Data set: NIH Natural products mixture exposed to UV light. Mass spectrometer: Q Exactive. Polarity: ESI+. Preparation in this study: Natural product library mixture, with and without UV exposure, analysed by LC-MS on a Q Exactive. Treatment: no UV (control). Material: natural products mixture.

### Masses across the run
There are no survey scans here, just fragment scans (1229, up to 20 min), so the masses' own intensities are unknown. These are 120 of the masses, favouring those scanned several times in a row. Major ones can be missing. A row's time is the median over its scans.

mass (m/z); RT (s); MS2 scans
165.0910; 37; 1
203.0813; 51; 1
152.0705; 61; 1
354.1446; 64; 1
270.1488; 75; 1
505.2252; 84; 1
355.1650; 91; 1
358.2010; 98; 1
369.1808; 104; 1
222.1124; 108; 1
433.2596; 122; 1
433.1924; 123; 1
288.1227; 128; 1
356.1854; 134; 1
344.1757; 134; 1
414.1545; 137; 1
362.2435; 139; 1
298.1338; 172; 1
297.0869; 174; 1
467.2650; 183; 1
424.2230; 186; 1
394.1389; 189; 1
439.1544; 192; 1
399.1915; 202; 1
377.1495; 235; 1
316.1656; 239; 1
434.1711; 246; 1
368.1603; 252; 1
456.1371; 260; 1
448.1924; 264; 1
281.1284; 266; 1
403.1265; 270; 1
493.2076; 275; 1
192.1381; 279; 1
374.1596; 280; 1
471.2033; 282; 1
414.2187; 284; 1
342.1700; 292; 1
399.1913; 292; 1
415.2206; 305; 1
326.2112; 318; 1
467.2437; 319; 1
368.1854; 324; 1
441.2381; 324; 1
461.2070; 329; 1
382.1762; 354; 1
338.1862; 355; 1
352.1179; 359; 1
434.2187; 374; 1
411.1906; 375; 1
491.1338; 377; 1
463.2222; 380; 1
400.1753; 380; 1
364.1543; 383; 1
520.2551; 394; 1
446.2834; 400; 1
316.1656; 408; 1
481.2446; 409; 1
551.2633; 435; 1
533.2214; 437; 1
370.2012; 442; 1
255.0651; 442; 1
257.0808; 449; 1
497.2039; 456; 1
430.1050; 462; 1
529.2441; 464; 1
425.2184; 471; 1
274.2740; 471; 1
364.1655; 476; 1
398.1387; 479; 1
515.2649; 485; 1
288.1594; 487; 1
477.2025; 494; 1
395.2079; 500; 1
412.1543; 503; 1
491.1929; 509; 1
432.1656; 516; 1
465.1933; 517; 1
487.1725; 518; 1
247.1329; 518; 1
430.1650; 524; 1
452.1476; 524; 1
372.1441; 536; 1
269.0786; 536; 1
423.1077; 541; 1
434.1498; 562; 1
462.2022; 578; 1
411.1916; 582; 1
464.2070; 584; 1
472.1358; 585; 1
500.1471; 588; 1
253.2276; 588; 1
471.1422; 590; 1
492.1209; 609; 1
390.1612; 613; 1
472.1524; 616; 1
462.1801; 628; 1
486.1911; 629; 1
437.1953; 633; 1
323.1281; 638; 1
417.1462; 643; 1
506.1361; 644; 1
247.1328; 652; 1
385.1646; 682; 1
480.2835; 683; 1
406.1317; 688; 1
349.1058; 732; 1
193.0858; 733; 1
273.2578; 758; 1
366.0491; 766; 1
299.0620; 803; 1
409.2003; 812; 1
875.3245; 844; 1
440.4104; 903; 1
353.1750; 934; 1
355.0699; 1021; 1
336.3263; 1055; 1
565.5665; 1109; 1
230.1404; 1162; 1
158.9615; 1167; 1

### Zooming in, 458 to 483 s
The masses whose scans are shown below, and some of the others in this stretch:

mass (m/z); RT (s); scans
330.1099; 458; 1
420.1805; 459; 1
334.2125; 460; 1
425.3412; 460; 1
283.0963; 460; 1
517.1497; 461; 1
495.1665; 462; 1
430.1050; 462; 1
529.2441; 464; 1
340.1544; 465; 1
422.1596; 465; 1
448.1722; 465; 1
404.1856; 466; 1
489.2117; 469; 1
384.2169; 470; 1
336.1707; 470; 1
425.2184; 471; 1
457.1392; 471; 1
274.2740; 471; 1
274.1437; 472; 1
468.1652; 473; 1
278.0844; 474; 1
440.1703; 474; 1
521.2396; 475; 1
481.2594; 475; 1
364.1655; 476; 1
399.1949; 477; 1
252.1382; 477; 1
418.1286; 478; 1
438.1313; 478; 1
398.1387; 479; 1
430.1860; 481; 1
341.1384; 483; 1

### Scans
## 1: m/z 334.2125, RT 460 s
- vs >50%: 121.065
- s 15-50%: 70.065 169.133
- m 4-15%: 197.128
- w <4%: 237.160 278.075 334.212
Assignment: C18H28N3O3+; most likely C18H27N3O3 as [M+H]+. No structure assigned. Confidence 0.99. Likely class: Carboxylic acids and derivatives.
Ranked candidates for C18H27N3O3 [M+H]+:
COc1ccccc1CNC(=O)C(NC(=O)C1CCCN1)C(C)C (in silico) (0.15)
something else (0.85)
Annotated peaks:
m/z 334.212 precursor
m/z 197.128 C10H17N2O2+
m/z 169.133 C9H17N2O+
m/z 121.065 C8H9O+
m/z 70.065 C4H8N+

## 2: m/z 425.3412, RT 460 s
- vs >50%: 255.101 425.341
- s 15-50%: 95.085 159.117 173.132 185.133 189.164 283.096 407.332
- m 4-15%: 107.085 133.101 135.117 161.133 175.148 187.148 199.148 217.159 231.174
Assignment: Best ion formula, uncertain: C29H45O2+. Confidence 0.79.
Annotated peaks:
m/z 425.341 precursor
m/z 231.174 C16H23O+
m/z 217.159 C15H21O+
m/z 199.148 C15H19+
m/z 189.164 C14H21+
m/z 187.148 C14H19+
m/z 185.133 C14H17+
m/z 175.148 C13H19+
m/z 173.132 C13H17+
m/z 161.133 C12H17+
m/z 159.117 C12H15+
m/z 135.117 C10H15+
m/z 133.101 C10H13+
m/z 107.085 C8H11+
m/z 95.085 C7H11+

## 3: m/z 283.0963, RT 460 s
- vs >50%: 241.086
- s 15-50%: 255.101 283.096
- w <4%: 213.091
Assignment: C17H15O4+; most likely C17H14O4 as [M+H]+. No structure assigned. Confidence 0.80.
Ranked candidates for C17H16O5 [M+H-H2O]+:
Cc1oc2cc3oc(=O)c(CCC(=O)O)c(C)c3cc2c1C (0.11)
something else (0.89)
Annotated peaks:
m/z 283.096 precursor
m/z 255.101 C16H15O3+ (loss of CO)
m/z 241.086 C15H13O3+ (loss of C2H2O)

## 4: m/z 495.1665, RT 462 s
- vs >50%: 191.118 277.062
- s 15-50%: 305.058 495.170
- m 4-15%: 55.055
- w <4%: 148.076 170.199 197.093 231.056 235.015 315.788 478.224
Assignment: Level 3: C27H27ClN2O5 | [M+H]+ | C=C(C)COc1cc2oc(=O)c(CC(=O)N3CC4CC(C3)c3cccc(=O)n3C4)c(C)c2cc1Cl or isomer.
Annotated peaks:
m/z 495.170 precursor
m/z 305.058 C16H14ClO4+
m/z 277.062 C15H14ClO3+
m/z 235.015 C12H8ClO3+
m/z 231.056 C14H12ClO+
m/z 197.093 C9H13N2O3+
m/z 191.118 C11H15N2O+
m/z 148.076 C9H10NO+

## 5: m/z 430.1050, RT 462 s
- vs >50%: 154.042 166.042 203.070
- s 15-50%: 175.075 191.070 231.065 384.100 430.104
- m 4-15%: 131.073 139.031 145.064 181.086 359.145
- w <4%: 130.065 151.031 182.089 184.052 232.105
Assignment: [M+H]+ of C22H20ClNO6; a weak lead is Cc1c(C)c2ccc(OCC(=O)NC(Cc3ccc(Cl)cc3)C(=O)O)cc2oc1=O or something close to it. Confidence 0.52.
Ranked candidates for C22H20ClNO6 [M+H]+:
Cc1c(C)c2ccc(OCC(=O)NC(Cc3ccc(Cl)cc3)C(=O)O)cc2oc1=O (0.31)
CCc1cc(=O)oc2cc(OCC(=O)NC(Cc3ccc(Cl)cc3)C(=O)O)ccc12 (0.12)
something else (0.57)
Annotated peaks:
m/z 430.104 precursor
m/z 384.100 C21H19ClNO4+ (loss of CH2O2)
m/z 231.065 C13H11O4+
m/z 203.070 C12H11O3+
m/z 191.070 C11H11O3+
m/z 181.086 C10H13O3+
m/z 175.075 C11H11O2+
m/z 166.042 C9H9ClN+
m/z 154.042 C8H9ClN+
m/z 145.064 C10H9O+
m/z 139.031 C8H8Cl+

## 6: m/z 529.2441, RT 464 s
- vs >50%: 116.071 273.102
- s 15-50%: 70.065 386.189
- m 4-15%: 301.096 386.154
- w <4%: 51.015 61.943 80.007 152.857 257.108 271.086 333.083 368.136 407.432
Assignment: Likely CC(C)CC(NC(=O)C1Cc2c([nH]c3ccccc23)C2c3ccccc3C(=O)N12)C(=O)N1CCCC1C(=O)O or a close isomer (C30H32N4O5, [M+H]+). Confidence 0.90. Likely class: Carboxylic acids and derivatives.
Ranked candidates for C30H32N4O5 [M+H]+:
CC(C)CC(NC(=O)C1Cc2c([nH]c3ccccc23)C2c3ccccc3C(=O)N12)C(=O)N1CCCC1C(=O)O (0.26)
CCC(C)C(NC(=O)C1Cc2c([nH]c3ccccc23)C2c3ccccc3C(=O)N12)C(=O)N1CCCC1C(=O)O (0.22)
something else (0.52)
Annotated peaks:
m/z 386.154 C28H20NO+
m/z 301.096 C19H13N2O2+
m/z 273.102 C18H13N2O+
m/z 116.071 C5H10NO2+
m/z 70.065 C4H8N+

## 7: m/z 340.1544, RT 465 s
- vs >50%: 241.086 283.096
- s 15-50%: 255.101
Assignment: Ion formula C20H22NO4+; adduct and structure open. Confidence 1.00. Likely class: Coumarins and derivatives.
Annotated peaks:
m/z 283.096 C17H15O4+ (loss of C3H7N)
m/z 255.101 C16H15O3+ (loss of C4H7NO)
m/z 241.086 C15H13O3+ (loss of C5H9NO)

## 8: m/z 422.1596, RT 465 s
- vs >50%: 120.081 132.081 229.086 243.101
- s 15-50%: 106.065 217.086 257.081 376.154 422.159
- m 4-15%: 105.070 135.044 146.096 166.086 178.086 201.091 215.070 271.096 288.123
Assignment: Likely CC(Oc1ccc2c3c(c(=O)oc2c1)CCC3)C(=O)NC(Cc1ccccc1)C(=O)O or a close isomer (C24H23NO6, [M+H]+). Confidence 0.88.
Ranked candidates for C24H23NO6 [M+H]+:
CC(Oc1ccc2c3c(c(=O)oc2c1)CCC3)C(=O)NC(Cc1ccccc1)C(=O)O (0.30)
something else (0.70)
Annotated peaks:
m/z 422.159 precursor
m/z 376.154 C23H22NO4+ (loss of CH2O2)
m/z 288.123 C16H18NO4+
m/z 271.096 C16H15O4+
m/z 257.081 C15H13O4+
m/z 243.101 C15H15O3+
m/z 229.086 C14H13O3+
m/z 217.086 C13H13O3+
m/z 215.070 C13H11O3+
m/z 201.091 C13H13O2+
m/z 178.086 C10H12NO2+
m/z 166.086 C9H12NO2+
m/z 146.096 C10H12N+
m/z 135.044 C8H7O2+
m/z 132.081 C9H10N+
m/z 120.081 C8H10N+
m/z 106.065 C7H8N+
m/z 105.070 C8H9+

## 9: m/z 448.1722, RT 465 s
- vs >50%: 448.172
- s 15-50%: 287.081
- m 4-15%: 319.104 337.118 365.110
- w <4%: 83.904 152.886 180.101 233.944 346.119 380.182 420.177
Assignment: Best ion formula, uncertain: C24H27NNaO6+. Another ion of the same compound would help confirm this.

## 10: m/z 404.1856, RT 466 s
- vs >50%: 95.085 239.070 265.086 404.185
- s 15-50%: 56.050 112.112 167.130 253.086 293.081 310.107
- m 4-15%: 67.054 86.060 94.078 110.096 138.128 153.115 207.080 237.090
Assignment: Precursor ion composition C25H26NO4+; no structure assigned.
Annotated peaks:
m/z 404.185 precursor
m/z 310.107 C18H16NO4+ (loss of C7H10)
m/z 293.081 C18H13O4+
m/z 265.086 C17H13O3+
m/z 253.086 C16H13O3+
m/z 239.070 C15H11O3+
m/z 237.090 C16H13O2+
m/z 207.080 C15H11O+
m/z 138.128 C9H16N+
m/z 112.112 C7H14N+
m/z 110.096 C7H12N+
m/z 95.085 C7H11+
m/z 86.060 C4H8NO+
m/z 67.054 C5H7+
m/z 56.050 C3H6N+

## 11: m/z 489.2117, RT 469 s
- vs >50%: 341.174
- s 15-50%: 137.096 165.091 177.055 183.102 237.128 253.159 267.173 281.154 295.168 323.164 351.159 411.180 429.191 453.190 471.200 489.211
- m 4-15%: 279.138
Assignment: Level 2: C26H32O9 | [M+H]+ | C=C1CC2(O)C3(C)CCC(=O)C(C)(C)C3C(=O)C(=O)C2(C)C2C(=O)OC(C)(C(=O)OC)C(=O)C12C A positional isomer or stereoisomer could give the same spectrum.
Annotated peaks:
m/z 489.211 precursor
m/z 471.200 C26H31O8+ (loss of H2O)
m/z 453.190 C26H29O7+ (loss of 2 H2O)
m/z 429.191 C24H29O7+ (loss of C2H4O2)
m/z 411.180 C24H27O6+ (loss of C2H6O3)
m/z 351.159 C22H23O4+
m/z 341.174 C21H25O4+
m/z 323.164 C21H23O3+
m/z 281.154 C19H21O2+
m/z 279.138 C19H19O2+
m/z 253.159 C18H21O+
m/z 237.128 C17H17O+
m/z 183.102 C10H15O3+
m/z 177.055 C10H9O3+
m/z 165.091 C10H13O2+
m/z 137.096 C9H13O+

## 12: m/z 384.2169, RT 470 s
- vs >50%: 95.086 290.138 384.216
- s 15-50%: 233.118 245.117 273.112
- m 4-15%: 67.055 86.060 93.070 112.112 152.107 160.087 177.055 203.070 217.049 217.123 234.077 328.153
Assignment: Best ion formula, uncertain: C23H30NO4+. Confidence 0.78.
Annotated peaks:
m/z 384.216 precursor
m/z 290.138 C16H20NO4+ (loss of C7H10)
m/z 273.112 C16H17O4+
m/z 245.117 C15H17O3+
m/z 234.077 C12H12NO4+
m/z 233.118 C14H17O3+
m/z 217.123 C14H17O2+
m/z 217.049 C12H9O4+
m/z 203.070 C12H11O3+
m/z 177.055 C10H9O3+
m/z 160.087 C11H12O+•
m/z 152.107 C9H14NO+
m/z 112.112 C7H14N+
m/z 95.086 C7H11+
m/z 93.070 C7H9+
m/z 86.060 C4H8NO+
m/z 67.055 C5H7+

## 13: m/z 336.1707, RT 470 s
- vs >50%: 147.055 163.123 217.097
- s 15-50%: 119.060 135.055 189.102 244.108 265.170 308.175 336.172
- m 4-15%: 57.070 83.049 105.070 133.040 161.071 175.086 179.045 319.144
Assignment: Ion formula C20H22N3O2+; adduct and structure open. Confidence 0.97.
Annotated peaks:
m/z 336.172 precursor
m/z 319.144 C20H19N2O2+ (loss of NH3)
m/z 308.175 C19H22N3O+ (loss of CO)
m/z 265.170 C18H21N2+ (loss of C2HNO2)
m/z 244.108 C13H14N3O2+ (loss of C7H8)
m/z 217.097 C12H13N2O2+
m/z 189.102 C11H13N2O+
m/z 175.086 C10H11N2O+
m/z 163.123 C10H15N2+
m/z 161.071 C9H9N2O+
m/z 147.055 C8H7N2O+
m/z 135.055 C7H7N2O+
m/z 133.040 C7H5N2O+
m/z 119.060 C7H7N2+
m/z 105.070 C8H9+
m/z 83.049 C5H7O+
m/z 57.070 C4H9+

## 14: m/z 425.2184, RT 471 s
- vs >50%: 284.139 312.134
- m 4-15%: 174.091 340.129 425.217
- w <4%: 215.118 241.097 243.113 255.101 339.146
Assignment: C23H28N4O4, [M+H]+: COc1ccc2[nH]c3c(c2c1)CCN1C(=O)N(C(C)C(=O)NC2CCCC2)C(=O)C31C or an isomer (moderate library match).
Annotated peaks:
m/z 425.217 precursor
m/z 339.146 C18H19N4O3+ (loss of C5H10O)
m/z 312.134 C17H18N3O3+
m/z 284.139 C16H18N3O2+
m/z 241.097 C14H13N2O2+
m/z 215.118 C13H15N2O+
m/z 174.091 C11H12NO+

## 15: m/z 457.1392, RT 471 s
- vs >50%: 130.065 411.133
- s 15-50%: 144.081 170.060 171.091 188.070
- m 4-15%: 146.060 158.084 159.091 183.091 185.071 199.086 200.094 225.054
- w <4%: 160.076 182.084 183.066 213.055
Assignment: C26H20N2O6, [M+H]+: O=C(COc1ccc2c(c1)oc(=O)c1ccccc12)NC(Cc1c[nH]c2ccccc12)C(=O)O or an isomer (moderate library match).
Annotated peaks:
m/z 411.133 C25H19N2O4+ (loss of CH2O2)
m/z 225.054 C14H9O3+
m/z 213.055 C13H9O3+
m/z 199.086 C12H11N2O+
m/z 188.070 C11H10NO2+
m/z 185.071 C11H9N2O+
m/z 183.091 C12H11N2+
m/z 171.091 C11H11N2+
m/z 170.060 C11H8NO+
m/z 160.076 C10H10NO+
m/z 159.091 C10H11N2+
m/z 158.084 C10H10N2+•
m/z 146.060 C9H8NO+
m/z 144.081 C10H10N+
m/z 130.065 C9H8N+

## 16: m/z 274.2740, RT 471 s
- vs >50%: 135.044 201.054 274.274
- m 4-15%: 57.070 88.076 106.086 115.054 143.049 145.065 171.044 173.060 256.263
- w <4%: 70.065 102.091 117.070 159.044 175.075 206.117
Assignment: Ion formula C16H36NO2+; adduct and structure open.

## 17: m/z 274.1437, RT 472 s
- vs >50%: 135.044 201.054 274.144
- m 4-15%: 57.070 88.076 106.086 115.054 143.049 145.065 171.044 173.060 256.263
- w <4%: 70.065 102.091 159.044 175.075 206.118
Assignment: Level 2: Piperlonguminine | C16H19NO3 | [M+H]+ | CC(C)CNC(=O)C=CC=Cc1ccc2c(c1)OCO2.
Annotated peaks:
m/z 274.144 precursor
m/z 206.118 C12H16NO2+ (loss of C4H4O)
m/z 201.054 C12H9O3+ (*C(=O)C=CC=Cc1ccc2c(c1)OCO2)
m/z 175.075 C11H11O2+ (*C=CC=Cc1ccc2c(c1)OCO2)
m/z 173.060 C11H9O2+ (*C=CC=Cc1ccc2c(c1)OCO2)
m/z 171.044 C11H7O2+
m/z 159.044 C10H7O2+
m/z 145.065 C10H9O+
m/z 143.049 C10H7O+
m/z 135.044 C8H7O2+
m/z 115.054 C9H7+
m/z 57.070 C4H9+ (*CC(C)C)

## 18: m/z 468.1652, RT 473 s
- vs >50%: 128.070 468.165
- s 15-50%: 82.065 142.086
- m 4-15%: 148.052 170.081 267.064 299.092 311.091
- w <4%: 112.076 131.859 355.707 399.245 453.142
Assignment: Ion formula C25H26NO8+; adduct and structure open. Confidence 1.00.
Annotated peaks:
m/z 468.165 precursor
m/z 311.091 C18H15O5+
m/z 299.092 C17H15O5+
m/z 267.064 C16H11O4+
m/z 170.081 C8H12NO3+
m/z 142.086 C7H12NO2+
m/z 128.070 C6H10NO2+
m/z 112.076 C6H10NO+
m/z 82.065 C5H8N+

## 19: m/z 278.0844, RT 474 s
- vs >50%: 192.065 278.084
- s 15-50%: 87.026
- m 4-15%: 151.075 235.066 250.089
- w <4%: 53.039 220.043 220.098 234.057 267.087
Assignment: C14H16NO3S+; most likely C14H15NO3S as [M+H]+. No structure assigned. Confidence 0.85.
Ranked candidates for C14H15NO3S [M+H]+:
COc1ccc2c(c1OC)C(=O)N1C(C)=C(C)SC21 (in silico) (0.21)
something else (0.79)
Annotated peaks:
m/z 278.084 precursor
m/z 250.089 C13H16NO2S+ (loss of CO)
m/z 235.066 C12H13NO2S+•
m/z 234.057 C12H12NO2S+ (loss of C2H4O)
m/z 220.043 C11H10NO2S+ (loss of C3H6O)
m/z 192.065 C10H10NO3+ (loss of C4H6S)
m/z 151.075 C9H11O2+
m/z 87.026 C4H7S+

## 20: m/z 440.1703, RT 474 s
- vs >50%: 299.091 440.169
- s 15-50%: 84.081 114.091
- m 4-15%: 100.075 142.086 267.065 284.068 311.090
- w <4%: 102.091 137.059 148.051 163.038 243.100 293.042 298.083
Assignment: [M+H]+ of C24H25NO7; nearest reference COc1ccc(C=C2Oc3cc(OCC(=O)N4CCCC4CO)ccc3C2=O)c(OC)c1, or a close isomer.
Annotated peaks:
m/z 440.169 precursor
m/z 299.091 C17H15O5+
m/z 284.068 C16H12O5+•
m/z 267.065 C16H11O4+
m/z 243.100 C15H15O3+
m/z 163.038 C9H7O3+
m/z 142.086 C7H12NO2+
m/z 137.059 C8H9O2+
m/z 114.091 C6H12NO+
m/z 100.075 C5H10NO+

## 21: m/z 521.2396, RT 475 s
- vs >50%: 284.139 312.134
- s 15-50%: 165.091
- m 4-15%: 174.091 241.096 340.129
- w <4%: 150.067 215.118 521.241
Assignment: C28H32N4O6, [M+H]+: COc1ccc2[nH]c3c(c2c1)CCN1C(=O)N(C(C)C(=O)NCCc2ccc(OC)c(OC)c2)C(=O)C31C or an isomer (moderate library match).
Annotated peaks:
m/z 521.241 precursor
m/z 312.134 C17H18N3O3+
m/z 284.139 C16H18N3O2+
m/z 241.096 C14H13N2O2+
m/z 215.118 C13H15N2O+
m/z 174.091 C11H12NO+
m/z 165.091 C10H13O2+

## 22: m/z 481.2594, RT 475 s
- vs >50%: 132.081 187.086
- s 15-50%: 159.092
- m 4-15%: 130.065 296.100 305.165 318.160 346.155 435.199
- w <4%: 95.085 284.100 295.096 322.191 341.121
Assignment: Level 3: C30H32N4O2 | [M+H]+ | CC(C)c1ccc(NC(=O)C(Cc2c[nH]c3ccccc23)NC(=O)C2Cc3ccccc3CN2)cc1 or isomer.
Annotated peaks:
m/z 346.155 C21H20N3O2+
m/z 322.191 C20H24N3O+
m/z 318.160 C20H20N3O+
m/z 305.165 C20H21N2O+
m/z 187.086 C11H11N2O+
m/z 159.092 C10H11N2+
m/z 132.081 C9H10N+
m/z 130.065 C9H8N+

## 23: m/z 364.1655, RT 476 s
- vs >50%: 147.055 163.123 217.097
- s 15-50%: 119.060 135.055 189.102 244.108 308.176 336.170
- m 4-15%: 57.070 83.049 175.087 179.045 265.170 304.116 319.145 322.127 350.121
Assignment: Neutral losses: CO to 336.170. Candidate ion formulas, none certain: C21H22N3O3+ 0.79. Top candidate: [M+H]+ of C21H21N3O3. Assuming C21H22N3O3+: fragment formulas: 336.170 C20H22N3O2+, 308.176 C19H22N3O+, 265.170 C18H21N2+, 244.108 C13H14N3O2+, 217.097 C12H13N2O2+, 189.102 C11H13N2O+, 179.045 C8H7N2O3+, 175.087 C10H11N2O+, 163.123 C10H15N2+, 147.055 C8H7N2O+, 135.055 C7H7N2O+, 119.060 C7H7N2+, 83.049 C5H7O+, 57.070 C4H9+. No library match.

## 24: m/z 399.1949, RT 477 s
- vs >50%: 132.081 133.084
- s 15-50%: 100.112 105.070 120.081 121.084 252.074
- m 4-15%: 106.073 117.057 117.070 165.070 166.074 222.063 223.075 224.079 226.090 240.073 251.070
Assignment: By mass alone: 132.081 C9H10N+, 120.081 C8H10N+, 117.070 C9H9+, 105.070 C8H9+, 100.112 C6H14N+. Possible markers: 120.081 (phenylalanine immonium). Formula: undetermined. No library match.

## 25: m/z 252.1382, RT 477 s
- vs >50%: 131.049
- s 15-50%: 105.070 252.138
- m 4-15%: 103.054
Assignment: Ion formula C17H18NO+; adduct and structure open. Confidence 1.00. Likely class: Cinnamic acids and derivatives.
Annotated peaks:
m/z 252.138 precursor
m/z 131.049 C9H7O+
m/z 105.070 C8H9+
m/z 103.054 C8H7+

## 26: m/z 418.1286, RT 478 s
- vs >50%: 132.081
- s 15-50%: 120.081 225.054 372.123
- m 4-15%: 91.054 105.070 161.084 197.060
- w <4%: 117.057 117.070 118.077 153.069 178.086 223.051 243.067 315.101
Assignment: Likely O=C(COc1ccc2c(c1)oc(=O)c1ccccc12)NC(Cc1ccccc1)C(=O)O (C24H19NO6, [M+H]+). Confidence 0.81. Likely class: Carboxylic acids and derivatives.
Ranked candidates for C24H19NO6 [M+H]+:
O=C(COc1ccc2c(c1)oc(=O)c1ccccc12)NC(Cc1ccccc1)C(=O)O (0.81)
something else (0.19)
Annotated peaks:
m/z 372.123 C23H18NO4+ (loss of CH2O2)
m/z 225.054 C14H9O3+ (*COc1ccc2c(c1)oc(=O)c1ccccc12)
m/z 197.060 C13H9O2+ (*c1ccc2c(c1)oc(=O)c1ccccc12)
m/z 132.081 C9H10N+
m/z 120.081 C8H10N+ phenylalanine immonium
m/z 105.070 C8H9+
m/z 91.054 C7H7+ benzyl/tropylium

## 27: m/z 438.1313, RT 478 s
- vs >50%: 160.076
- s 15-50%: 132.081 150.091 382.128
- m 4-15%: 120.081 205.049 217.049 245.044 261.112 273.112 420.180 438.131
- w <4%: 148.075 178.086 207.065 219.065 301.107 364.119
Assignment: By mass alone: 150.091 C9H12NO+, 132.081 C9H10N+. Candidate ion formulas, none certain: C22H25KNO6+ 0.13. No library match.

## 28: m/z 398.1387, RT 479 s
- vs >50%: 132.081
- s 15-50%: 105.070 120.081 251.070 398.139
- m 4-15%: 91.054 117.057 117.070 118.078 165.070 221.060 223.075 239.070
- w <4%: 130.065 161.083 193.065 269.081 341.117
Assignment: Tentatively O=C(COc1ccc2c(-c3ccccc3)cc(=O)oc2c1)NCC(O)c1ccccc1 (C25H21NO5, [M+H-H2O]+). Confidence 0.62.
Ranked candidates for C25H21NO5 [M+H-H2O]+:
O=C(COc1ccc2c(-c3ccccc3)cc(=O)oc2c1)NCC(O)c1ccccc1 (0.62)
something else (0.38)
Annotated peaks:
m/z 398.139 precursor
m/z 251.070 C16H11O3+
m/z 239.070 C15H11O3+
m/z 223.075 C15H11O2+
m/z 221.060 C15H9O2+
m/z 165.070 C13H9+
m/z 132.081 C9H10N+
m/z 120.081 C8H10N+
m/z 117.070 C9H9+
m/z 105.070 C8H9+
m/z 91.054 C7H7+

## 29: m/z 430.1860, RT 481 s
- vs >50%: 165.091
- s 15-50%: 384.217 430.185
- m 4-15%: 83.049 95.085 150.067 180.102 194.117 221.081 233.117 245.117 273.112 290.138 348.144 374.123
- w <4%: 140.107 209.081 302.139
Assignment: Tentatively COc1ccc(CCNC(=O)COc2cc(O)c3c(c2)OC(C)(C)CC3=O)cc1OC (C23H27NO7, [M+H]+). Confidence 0.62.
Ranked candidates for C23H27NO7 [M+H]+:
COc1ccc(CCNC(=O)COc2cc(O)c3c(c2)OC(C)(C)CC3=O)cc1OC (0.62)
something else (0.38)
Annotated peaks:
m/z 430.185 precursor
m/z 374.123 C19H20NO7+ (loss of C4H8)
m/z 348.144 C18H22NO6+ (loss of C5H6O)
m/z 290.138 C16H20NO4+
m/z 273.112 C16H17O4+
m/z 245.117 C15H17O3+
m/z 233.117 C14H17O3+
m/z 221.081 C12H13O4+
m/z 194.117 C11H16NO2+
m/z 180.102 C10H14NO2+
m/z 165.091 C10H13O2+
m/z 150.067 C9H10O2+•
m/z 95.085 C7H11+
m/z 83.049 C5H7O+

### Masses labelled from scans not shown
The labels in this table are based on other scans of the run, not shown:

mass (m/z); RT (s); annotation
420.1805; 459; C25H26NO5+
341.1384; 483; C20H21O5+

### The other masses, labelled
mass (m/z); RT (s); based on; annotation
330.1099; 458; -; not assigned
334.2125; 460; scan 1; probably C18H27N3O3 [M+H]+
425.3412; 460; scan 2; tentatively C29H45O2+
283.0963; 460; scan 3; probably C17H14O4 [M+H]+
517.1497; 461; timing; probably [M+Na]+ of the molecule that gives 495.1665 (C27H27ClN2O5)
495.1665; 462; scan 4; tentatively C=C(C)COc1cc2oc(=O)c(CC(=O)N3CC4CC(C3)c3cccc(=O)n3C4)c(C)c2cc1Cl or an isomer, C27H27ClN2O5 [M+H]+
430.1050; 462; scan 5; tentatively Cc1c(C)c2ccc(OCC(=O)NC(Cc3ccc(Cl)cc3)C(=O)O)cc2oc1=O or an isomer, C22H20ClNO6 [M+H]+
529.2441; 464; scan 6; likely CC(C)CC(NC(=O)C1Cc2c([nH]c3ccccc23)C2c3ccccc3C(=O)N12)C(=O)N1CCCC1C(=O)O or an isomer, C30H32N4O5 [M+H]+
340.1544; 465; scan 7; C20H22NO4+
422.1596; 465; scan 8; likely CC(Oc1ccc2c3c(c(=O)oc2c1)CCC3)C(=O)NC(Cc1ccccc1)C(=O)O or an isomer, C24H23NO6 [M+H]+
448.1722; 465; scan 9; tentatively C24H27NNaO6+
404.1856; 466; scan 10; C25H26NO4+
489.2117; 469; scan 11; putatively C=C1CC2(O)C3(C)CCC(=O)C(C)(C)C3C(=O)C(=O)C2(C)C2C(=O)OC(C)(C(=O)OC)C(=O)C12C, C26H32O9 [M+H]+
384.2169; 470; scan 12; tentatively C23H30NO4+
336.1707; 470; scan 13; C20H22N3O2+
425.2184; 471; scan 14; tentatively COc1ccc2[nH]c3c(c2c1)CCN1C(=O)N(C(C)C(=O)NC2CCCC2)C(=O)C31C or an isomer, C23H28N4O4 [M+H]+
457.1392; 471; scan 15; tentatively O=C(COc1ccc2c(c1)oc(=O)c1ccccc12)NC(Cc1c[nH]c2ccccc12)C(=O)O or an isomer, C26H20N2O6 [M+H]+
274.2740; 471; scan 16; probably C16H36NO2+
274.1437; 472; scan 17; putatively Piperlonguminine, C16H19NO3 [M+H]+
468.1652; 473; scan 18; C25H26NO8+
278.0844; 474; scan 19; probably C14H15NO3S [M+H]+
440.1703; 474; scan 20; tentatively COc1ccc(C=C2Oc3cc(OCC(=O)N4CCCC4CO)ccc3C2=O)c(OC)c1 or an isomer, C24H25NO7 [M+H]+
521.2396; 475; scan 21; tentatively COc1ccc2[nH]c3c(c2c1)CCN1C(=O)N(C(C)C(=O)NCCc2ccc(OC)c(OC)c2)C(=O)C31C or an isomer, C28H32N4O6 [M+H]+
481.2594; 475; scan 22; tentatively CC(C)c1ccc(NC(=O)C(Cc2c[nH]c3ccccc23)NC(=O)C2Cc3ccccc3CN2)cc1 or an isomer, C30H32N4O2 [M+H]+
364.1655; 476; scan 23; not assigned
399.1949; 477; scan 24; not assigned
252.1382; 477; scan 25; C17H18NO+
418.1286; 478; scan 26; likely O=C(COc1ccc2c(c1)oc(=O)c1ccccc12)NC(Cc1ccccc1)C(=O)O, C24H19NO6 [M+H]+
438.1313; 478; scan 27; not assigned
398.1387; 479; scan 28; tentatively O=C(COc1ccc2c(-c3ccccc3)cc(=O)oc2c1)NCC(O)c1ccccc1, C25H21NO5 [M+H-H2O]+
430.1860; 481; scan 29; tentatively COc1ccc(CCNC(=O)COc2cc(O)c3c(c2)OC(C)(C)CC3=O)cc1OC, C23H27NO7 [M+H]+

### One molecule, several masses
- At 462 s, 2 masses probably come from one molecule, tentatively C=C(C)COc1cc2oc(=O)c(CC(=O)N3CC4CC(C3)c3cccc(=O)n3C4)c(C)c2cc1Cl or an isomer (C27H27ClN2O5): 495.1665 [M+H]+ and 517.1497 [M+Na]+.